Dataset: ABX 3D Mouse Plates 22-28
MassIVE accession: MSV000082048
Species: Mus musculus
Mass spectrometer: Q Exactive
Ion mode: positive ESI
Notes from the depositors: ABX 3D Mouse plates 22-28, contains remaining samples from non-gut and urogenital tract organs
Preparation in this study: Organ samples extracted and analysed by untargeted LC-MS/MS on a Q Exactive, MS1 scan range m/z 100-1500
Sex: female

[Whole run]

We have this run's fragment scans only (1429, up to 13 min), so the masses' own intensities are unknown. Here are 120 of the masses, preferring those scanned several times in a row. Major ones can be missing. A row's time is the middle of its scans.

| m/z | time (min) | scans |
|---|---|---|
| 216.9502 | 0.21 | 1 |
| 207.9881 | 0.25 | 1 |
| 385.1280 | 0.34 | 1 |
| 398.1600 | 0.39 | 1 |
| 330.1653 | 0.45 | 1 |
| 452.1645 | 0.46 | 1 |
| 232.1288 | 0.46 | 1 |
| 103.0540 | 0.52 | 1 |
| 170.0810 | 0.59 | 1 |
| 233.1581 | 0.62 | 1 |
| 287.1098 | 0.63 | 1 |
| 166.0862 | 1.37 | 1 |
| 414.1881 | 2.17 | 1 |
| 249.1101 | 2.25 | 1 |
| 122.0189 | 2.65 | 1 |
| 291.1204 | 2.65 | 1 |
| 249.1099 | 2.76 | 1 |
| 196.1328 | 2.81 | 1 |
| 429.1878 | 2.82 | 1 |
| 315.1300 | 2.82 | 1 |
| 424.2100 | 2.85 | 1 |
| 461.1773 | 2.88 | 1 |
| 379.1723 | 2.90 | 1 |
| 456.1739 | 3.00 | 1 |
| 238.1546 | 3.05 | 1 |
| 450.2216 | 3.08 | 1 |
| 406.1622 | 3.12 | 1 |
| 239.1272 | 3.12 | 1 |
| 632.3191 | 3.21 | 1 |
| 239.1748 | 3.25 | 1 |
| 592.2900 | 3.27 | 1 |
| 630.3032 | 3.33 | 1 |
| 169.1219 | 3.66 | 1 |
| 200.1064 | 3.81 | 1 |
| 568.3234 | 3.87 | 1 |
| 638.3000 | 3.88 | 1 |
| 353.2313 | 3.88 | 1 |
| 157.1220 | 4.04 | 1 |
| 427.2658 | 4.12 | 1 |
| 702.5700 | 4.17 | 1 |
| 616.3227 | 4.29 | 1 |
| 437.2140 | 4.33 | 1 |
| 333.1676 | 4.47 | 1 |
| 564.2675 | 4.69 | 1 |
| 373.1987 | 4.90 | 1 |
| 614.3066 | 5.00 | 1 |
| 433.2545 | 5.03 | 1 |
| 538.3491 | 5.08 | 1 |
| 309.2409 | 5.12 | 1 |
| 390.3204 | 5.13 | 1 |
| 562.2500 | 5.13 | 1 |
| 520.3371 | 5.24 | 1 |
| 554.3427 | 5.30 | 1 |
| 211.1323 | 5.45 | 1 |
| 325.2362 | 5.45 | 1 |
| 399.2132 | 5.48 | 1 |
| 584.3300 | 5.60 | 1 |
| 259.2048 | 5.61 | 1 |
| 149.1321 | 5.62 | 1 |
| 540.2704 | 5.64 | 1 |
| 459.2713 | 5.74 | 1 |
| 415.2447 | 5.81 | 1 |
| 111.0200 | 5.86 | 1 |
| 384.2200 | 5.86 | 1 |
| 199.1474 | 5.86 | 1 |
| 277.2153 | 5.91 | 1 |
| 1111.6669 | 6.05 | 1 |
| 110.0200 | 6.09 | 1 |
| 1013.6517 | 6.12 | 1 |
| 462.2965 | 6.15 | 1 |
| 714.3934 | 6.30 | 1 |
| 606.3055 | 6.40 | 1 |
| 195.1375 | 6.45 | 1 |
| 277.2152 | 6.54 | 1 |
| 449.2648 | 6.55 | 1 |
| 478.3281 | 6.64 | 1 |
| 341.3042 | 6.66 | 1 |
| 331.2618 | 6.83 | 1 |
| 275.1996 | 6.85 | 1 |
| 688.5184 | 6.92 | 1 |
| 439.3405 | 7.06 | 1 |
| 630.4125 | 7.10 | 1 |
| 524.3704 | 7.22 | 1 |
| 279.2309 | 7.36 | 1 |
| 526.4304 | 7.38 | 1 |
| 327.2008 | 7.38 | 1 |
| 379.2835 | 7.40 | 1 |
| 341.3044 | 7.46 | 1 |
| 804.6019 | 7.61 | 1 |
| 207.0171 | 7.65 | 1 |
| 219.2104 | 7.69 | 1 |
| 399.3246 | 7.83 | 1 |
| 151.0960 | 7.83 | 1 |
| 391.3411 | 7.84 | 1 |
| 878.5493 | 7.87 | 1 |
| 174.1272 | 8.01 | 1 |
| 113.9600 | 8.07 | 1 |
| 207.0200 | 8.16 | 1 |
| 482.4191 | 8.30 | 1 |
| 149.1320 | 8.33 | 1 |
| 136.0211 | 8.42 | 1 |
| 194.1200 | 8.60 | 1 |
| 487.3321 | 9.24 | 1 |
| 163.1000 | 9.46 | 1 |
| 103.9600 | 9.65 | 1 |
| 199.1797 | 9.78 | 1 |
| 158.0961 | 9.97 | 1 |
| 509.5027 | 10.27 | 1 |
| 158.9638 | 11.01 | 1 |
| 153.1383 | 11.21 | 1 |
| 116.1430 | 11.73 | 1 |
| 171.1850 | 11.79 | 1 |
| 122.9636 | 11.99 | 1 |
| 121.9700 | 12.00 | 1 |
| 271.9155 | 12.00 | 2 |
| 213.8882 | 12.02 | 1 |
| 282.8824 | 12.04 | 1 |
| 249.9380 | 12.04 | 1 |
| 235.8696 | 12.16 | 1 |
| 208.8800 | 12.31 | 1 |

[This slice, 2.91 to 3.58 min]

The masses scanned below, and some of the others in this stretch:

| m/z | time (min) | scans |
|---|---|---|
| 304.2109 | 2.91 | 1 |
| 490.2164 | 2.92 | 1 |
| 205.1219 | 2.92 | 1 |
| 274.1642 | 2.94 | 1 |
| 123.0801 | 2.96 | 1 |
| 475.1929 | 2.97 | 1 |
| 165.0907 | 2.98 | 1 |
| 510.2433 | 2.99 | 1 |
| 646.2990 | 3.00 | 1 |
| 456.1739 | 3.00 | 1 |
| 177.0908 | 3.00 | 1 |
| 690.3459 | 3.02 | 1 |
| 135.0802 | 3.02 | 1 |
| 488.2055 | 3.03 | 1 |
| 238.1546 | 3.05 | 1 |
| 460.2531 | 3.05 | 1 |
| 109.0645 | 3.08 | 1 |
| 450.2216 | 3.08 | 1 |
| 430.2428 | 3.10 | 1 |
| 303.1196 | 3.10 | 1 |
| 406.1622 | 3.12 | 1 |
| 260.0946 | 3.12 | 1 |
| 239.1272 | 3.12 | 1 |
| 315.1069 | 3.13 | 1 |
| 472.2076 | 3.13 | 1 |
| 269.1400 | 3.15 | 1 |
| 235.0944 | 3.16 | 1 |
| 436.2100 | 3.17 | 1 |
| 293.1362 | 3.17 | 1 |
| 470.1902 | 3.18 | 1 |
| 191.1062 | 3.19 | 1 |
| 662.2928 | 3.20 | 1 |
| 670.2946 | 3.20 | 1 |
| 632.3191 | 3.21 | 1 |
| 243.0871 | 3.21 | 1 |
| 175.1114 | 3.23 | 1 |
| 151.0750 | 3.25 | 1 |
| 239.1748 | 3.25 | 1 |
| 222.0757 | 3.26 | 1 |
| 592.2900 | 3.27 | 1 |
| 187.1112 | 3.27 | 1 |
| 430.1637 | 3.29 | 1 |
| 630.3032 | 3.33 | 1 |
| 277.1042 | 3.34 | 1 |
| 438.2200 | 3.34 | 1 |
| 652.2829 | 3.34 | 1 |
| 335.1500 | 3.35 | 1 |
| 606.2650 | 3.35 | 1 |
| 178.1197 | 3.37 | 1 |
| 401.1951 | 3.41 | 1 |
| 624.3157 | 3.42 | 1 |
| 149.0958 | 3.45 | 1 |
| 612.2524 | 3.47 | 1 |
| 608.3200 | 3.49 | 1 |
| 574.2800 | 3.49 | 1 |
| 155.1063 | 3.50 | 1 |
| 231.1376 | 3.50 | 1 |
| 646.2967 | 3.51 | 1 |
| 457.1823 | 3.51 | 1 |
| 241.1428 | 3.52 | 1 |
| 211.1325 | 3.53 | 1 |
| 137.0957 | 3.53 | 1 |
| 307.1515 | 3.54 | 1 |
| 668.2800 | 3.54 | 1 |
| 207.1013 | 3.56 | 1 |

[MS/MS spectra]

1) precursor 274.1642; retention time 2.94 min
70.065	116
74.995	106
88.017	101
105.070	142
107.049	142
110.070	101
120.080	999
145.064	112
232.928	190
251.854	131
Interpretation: By mass alone: 70.065 C4H8N+. Formula candidates: C13H24NO5+, score 0.31.

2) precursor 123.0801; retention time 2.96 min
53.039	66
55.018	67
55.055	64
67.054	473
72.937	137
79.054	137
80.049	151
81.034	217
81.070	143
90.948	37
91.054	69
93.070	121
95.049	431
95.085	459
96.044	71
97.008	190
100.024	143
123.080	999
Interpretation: Ion formula C8H11O+; adduct and structure open. Confidence 1.00.

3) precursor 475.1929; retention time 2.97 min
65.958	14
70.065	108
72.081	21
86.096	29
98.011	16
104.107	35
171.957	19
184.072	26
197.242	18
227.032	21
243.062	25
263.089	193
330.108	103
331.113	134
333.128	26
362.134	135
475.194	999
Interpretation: By mass alone: 104.107 C5H14NO+, 86.096 C5H12N+, 72.081 C4H10N+, 70.065 C4H8N+.

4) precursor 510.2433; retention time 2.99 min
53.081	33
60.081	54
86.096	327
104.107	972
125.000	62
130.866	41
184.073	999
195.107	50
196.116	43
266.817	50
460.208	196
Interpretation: By mass alone: 104.107 C5H14NO+, 86.096 C5H12N+, 60.081 C3H10N+.

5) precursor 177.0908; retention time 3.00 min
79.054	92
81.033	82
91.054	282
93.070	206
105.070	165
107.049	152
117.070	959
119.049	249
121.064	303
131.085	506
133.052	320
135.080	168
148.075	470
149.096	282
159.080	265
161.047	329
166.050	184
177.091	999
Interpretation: Peaks explained: 131.085 C10H11+, 121.064 C8H9O+, 117.070 C9H9+, 91.054 C7H7+. Ion formula C11H13O2+; adduct and structure open. Confidence 0.99.

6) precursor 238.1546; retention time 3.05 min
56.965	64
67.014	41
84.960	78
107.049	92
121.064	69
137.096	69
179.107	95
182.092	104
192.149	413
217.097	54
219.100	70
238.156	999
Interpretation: Precursor loses CH2O2 to 192.149, C4H8 to 182.092. Tentative composition C12H20N3O2+. This scan alone may not settle the call. Confidence 0.79.

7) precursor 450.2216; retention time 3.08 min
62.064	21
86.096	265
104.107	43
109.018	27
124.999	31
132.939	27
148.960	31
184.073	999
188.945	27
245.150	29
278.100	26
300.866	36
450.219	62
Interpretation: C20H37NO8P+; most likely C20H36NO8P as [M+H]+. No structure assigned. Confidence 0.71.
Structure candidates for C20H36NO8P [M+H]+, most likely first: CCCC=CC(=O)OCC(COP(=O)([O-])OCC[N+](C)(C)C)OC(=O)C=CCCC (in silico), p=0.12; none of these, p=0.88

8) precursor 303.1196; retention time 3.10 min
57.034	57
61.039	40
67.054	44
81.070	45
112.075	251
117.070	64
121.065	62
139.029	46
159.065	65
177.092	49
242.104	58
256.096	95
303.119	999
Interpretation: Tentative composition C15H20NaO5+. This scan alone may not settle the call.

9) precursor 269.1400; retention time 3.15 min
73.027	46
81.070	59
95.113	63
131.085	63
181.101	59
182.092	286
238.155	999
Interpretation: By mass alone: 131.085 C10H11+, 81.070 C6H9+.

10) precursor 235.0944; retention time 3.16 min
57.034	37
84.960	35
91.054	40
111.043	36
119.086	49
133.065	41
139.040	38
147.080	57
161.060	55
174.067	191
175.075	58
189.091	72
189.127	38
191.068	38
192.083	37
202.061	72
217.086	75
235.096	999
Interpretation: By mass alone: 119.086 C9H11+, 91.054 C7H7+, 57.034 C3H5O+.

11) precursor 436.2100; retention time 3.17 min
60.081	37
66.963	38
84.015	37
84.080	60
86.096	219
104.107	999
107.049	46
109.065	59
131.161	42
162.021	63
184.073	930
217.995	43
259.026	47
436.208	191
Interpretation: Tentative composition C19H35NO8P+. Confidence 0.66.

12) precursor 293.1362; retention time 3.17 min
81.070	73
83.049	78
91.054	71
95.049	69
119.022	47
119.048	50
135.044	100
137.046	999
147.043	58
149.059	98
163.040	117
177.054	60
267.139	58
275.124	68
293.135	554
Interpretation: By mass alone: 137.046 C5H5N4O+, 91.054 C7H7+, 83.049 C5H7O+, 81.070 C6H9+.

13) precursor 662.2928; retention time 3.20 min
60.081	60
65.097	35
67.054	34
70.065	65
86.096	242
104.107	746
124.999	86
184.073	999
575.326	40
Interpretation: By mass alone: 104.107 C5H14NO+, 86.096 C5H12N+, 70.065 C4H8N+, 60.081 C3H10N+. Formula candidates: C35H45NNaO10+, score 0.08.

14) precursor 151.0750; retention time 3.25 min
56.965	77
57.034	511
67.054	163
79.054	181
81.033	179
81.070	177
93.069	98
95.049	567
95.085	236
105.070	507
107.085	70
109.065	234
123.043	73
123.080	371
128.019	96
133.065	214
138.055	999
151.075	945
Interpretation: Precursor loses H2O to 133.065, CO to 123.080, C2H2O to 109.065, CH2O2 to 105.070. Ion formula C9H11O2+; adduct and structure open. Confidence 1.00.
Structure candidates for C9H12O3 [M+H-H2O]+, most likely first: 1-(furan-2-yl)-1-hydroxypentan-3-one, CCC(=O)CC(O)c1ccco1, p=0.21; none of these, p=0.79

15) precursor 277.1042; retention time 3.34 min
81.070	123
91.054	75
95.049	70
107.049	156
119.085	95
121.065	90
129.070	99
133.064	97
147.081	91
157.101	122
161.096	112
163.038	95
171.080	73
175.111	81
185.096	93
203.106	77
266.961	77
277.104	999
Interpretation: Tentative composition C13H18NaO5+. Another ion of the same compound would help confirm this. Confidence 0.71.

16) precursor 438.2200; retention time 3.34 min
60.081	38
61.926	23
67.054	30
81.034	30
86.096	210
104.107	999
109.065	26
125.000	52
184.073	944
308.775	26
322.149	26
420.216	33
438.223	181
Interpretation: By mass alone: 104.107 C5H14NO+, 86.096 C5H12N+.

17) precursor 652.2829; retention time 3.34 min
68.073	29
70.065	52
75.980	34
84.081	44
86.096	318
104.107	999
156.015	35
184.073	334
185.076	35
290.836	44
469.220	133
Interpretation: By mass alone: 104.107 C5H14NO+, 86.096 C5H12N+, 70.065 C4H8N+.

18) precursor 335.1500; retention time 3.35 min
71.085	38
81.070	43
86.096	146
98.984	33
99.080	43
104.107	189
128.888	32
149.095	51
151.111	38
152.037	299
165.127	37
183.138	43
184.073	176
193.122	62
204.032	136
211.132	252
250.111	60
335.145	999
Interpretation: By mass alone: 151.111 C10H15O+, 104.107 C5H14NO+, 86.096 C5H12N+, 81.070 C6H9+, 71.085 C5H11+.

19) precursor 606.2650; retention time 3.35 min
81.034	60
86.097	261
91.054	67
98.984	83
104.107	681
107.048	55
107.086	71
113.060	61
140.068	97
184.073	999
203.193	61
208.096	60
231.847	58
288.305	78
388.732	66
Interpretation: By mass alone: 113.060 C6H9O2+, 107.086 C8H11+, 104.107 C5H14NO+, 91.054 C7H7+, 86.097 C5H12N+.

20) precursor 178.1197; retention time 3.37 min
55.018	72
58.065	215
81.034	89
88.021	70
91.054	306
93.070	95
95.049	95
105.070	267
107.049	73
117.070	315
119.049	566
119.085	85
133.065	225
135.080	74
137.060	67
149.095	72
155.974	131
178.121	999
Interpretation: C11H16NO+; most likely C11H15NO as [M+H]+. No structure assigned. Confidence 0.74.

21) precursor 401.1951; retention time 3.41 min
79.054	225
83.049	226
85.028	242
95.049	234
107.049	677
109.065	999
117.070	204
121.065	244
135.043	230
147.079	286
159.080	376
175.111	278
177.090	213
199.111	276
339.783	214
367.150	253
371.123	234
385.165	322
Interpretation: Fragment formulas: 385.165 C22H25O6+, 159.080 C11H11O+, 109.065 C7H9O+, 107.049 C7H7O+. Tentatively Enprostil, COC(=O)CCC=C=CCC1C(=O)CC(O)C1C=CC(O)COc1ccccc1 (C23H28O6, [M+H]+). Confidence 0.61.
Structure candidates for C23H28O6 [M+H]+, most likely first: Enprostil, COC(=O)CCC=C=CCC1C(=O)CC(O)C1C=CC(O)COc1ccccc1, p=0.61; COC(=O)CCC=C=CCC1C(=O)CC(O)(O)C1C=CCCOc1ccccc1, p=0.03; C=C1CC2C=C(C)CC(C(=O)O)OC(=O)C=CC=C(C)CC(=O)C=CCC(C1)O2 (in silico), p=0.03; none of these, p=0.33

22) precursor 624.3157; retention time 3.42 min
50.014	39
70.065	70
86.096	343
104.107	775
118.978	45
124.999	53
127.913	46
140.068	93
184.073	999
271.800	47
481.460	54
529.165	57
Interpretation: By mass alone: 104.107 C5H14NO+, 86.096 C5H12N+, 70.065 C4H8N+. Formula candidates: C30H51NNaO9S+, score 0.27.

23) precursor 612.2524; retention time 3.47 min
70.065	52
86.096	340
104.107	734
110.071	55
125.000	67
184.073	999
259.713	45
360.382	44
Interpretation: By mass alone: 110.071 C5H8N3+, 104.107 C5H14NO+, 86.096 C5H12N+, 70.065 C4H8N+.

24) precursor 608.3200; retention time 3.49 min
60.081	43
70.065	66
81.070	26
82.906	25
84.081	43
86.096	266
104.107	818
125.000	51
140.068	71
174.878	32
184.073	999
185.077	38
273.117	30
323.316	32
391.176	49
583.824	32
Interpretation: By mass alone: 104.107 C5H14NO+, 86.096 C5H12N+, 70.065 C4H8N+.

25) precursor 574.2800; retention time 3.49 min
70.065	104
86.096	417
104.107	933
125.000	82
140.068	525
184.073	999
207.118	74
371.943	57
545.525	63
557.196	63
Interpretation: By mass alone: 104.107 C5H14NO+, 86.096 C5H12N+, 70.065 C4H8N+.

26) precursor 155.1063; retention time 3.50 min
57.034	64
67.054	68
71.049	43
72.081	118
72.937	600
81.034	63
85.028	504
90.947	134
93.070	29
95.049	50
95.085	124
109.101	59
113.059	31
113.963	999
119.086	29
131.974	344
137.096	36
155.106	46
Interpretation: Precursor loses C2H4O2 to 95.085. C9H15O2+; most likely C9H14O2 as [M+H]+. No structure assigned. Some main peaks are unassigned, so the spectrum may be mixed.

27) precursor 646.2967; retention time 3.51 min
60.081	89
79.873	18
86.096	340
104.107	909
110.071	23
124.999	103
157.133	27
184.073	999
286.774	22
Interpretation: By mass alone: 104.107 C5H14NO+, 86.096 C5H12N+, 60.081 C3H10N+.

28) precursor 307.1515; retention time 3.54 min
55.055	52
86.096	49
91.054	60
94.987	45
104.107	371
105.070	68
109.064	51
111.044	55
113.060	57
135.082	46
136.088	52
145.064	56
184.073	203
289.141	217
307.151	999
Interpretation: Precursor loses H2O to 289.141. By mass alone: 113.060 C6H9O2+, 111.044 C6H7O2+, 105.070 C8H9+, 104.107 C5H14NO+, 91.054 C7H7+.

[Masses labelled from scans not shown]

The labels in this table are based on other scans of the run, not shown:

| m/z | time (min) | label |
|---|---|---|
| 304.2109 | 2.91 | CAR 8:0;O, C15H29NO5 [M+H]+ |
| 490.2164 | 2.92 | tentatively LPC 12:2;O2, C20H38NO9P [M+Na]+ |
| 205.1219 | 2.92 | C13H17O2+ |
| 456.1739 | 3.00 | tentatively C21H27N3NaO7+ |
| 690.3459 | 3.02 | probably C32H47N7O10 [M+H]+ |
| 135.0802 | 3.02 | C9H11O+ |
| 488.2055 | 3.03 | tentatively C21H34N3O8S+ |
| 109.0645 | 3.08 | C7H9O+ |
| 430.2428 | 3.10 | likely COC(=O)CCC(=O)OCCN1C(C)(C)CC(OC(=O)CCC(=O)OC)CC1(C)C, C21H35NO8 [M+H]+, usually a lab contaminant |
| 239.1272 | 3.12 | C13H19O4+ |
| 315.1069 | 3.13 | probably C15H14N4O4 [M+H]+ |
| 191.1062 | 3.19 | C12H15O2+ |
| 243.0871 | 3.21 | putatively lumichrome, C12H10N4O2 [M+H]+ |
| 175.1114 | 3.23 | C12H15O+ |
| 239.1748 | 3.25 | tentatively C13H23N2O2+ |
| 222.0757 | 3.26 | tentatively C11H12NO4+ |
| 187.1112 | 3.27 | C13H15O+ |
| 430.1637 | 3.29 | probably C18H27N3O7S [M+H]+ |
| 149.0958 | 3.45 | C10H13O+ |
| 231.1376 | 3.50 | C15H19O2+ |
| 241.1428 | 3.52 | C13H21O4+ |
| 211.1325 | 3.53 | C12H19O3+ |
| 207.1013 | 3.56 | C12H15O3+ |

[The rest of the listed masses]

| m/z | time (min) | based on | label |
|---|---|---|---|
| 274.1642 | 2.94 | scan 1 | unknown |
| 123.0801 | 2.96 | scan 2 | C8H11O+ |
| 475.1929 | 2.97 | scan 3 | unknown |
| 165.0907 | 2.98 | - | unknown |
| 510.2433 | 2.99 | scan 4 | unknown |
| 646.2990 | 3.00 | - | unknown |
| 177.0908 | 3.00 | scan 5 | C11H13O2+ |
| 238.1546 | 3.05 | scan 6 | tentatively C12H20N3O2+ |
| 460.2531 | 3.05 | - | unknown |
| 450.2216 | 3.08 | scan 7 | probably C20H36NO8P [M+H]+ |
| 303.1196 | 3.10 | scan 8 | tentatively C15H20NaO5+ |
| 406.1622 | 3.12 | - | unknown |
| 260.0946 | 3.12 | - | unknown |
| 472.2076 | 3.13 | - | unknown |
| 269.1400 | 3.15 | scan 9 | unknown |
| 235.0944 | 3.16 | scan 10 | unknown |
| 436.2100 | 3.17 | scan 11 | tentatively C19H35NO8P+ |
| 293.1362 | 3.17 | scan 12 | unknown |
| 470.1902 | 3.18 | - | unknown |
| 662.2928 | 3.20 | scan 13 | unknown |
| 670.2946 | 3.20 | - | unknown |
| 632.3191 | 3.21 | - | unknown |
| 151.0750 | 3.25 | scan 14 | C9H11O2+ |
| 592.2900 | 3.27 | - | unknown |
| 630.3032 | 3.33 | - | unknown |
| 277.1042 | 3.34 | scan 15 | tentatively C13H18NaO5+ |
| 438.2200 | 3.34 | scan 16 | unknown |
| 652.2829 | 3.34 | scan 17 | unknown |
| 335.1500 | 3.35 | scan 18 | unknown |
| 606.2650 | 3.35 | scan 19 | unknown |
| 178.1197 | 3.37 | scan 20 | probably C11H15NO [M+H]+ |
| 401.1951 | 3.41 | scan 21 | tentatively Enprostil, C23H28O6 [M+H]+ |
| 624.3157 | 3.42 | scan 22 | unknown |
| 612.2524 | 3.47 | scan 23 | unknown |
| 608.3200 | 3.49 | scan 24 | unknown |
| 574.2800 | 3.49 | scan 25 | unknown |
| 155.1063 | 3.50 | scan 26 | probably C9H14O2 [M+H]+ (the spectrum may be mixed) |
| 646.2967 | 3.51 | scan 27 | unknown |
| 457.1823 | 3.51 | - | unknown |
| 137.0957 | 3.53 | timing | probably [M+H-H2O]+ of the molecule that gives 155.1063 (C9H14O2) |
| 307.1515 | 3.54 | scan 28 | unknown |
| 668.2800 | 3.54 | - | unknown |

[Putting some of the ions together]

- At 3.50 min, 2 masses probably come from one molecule, C9H14O2: 155.1063 [M+H]+ and 137.0957 [M+H-H2O]+.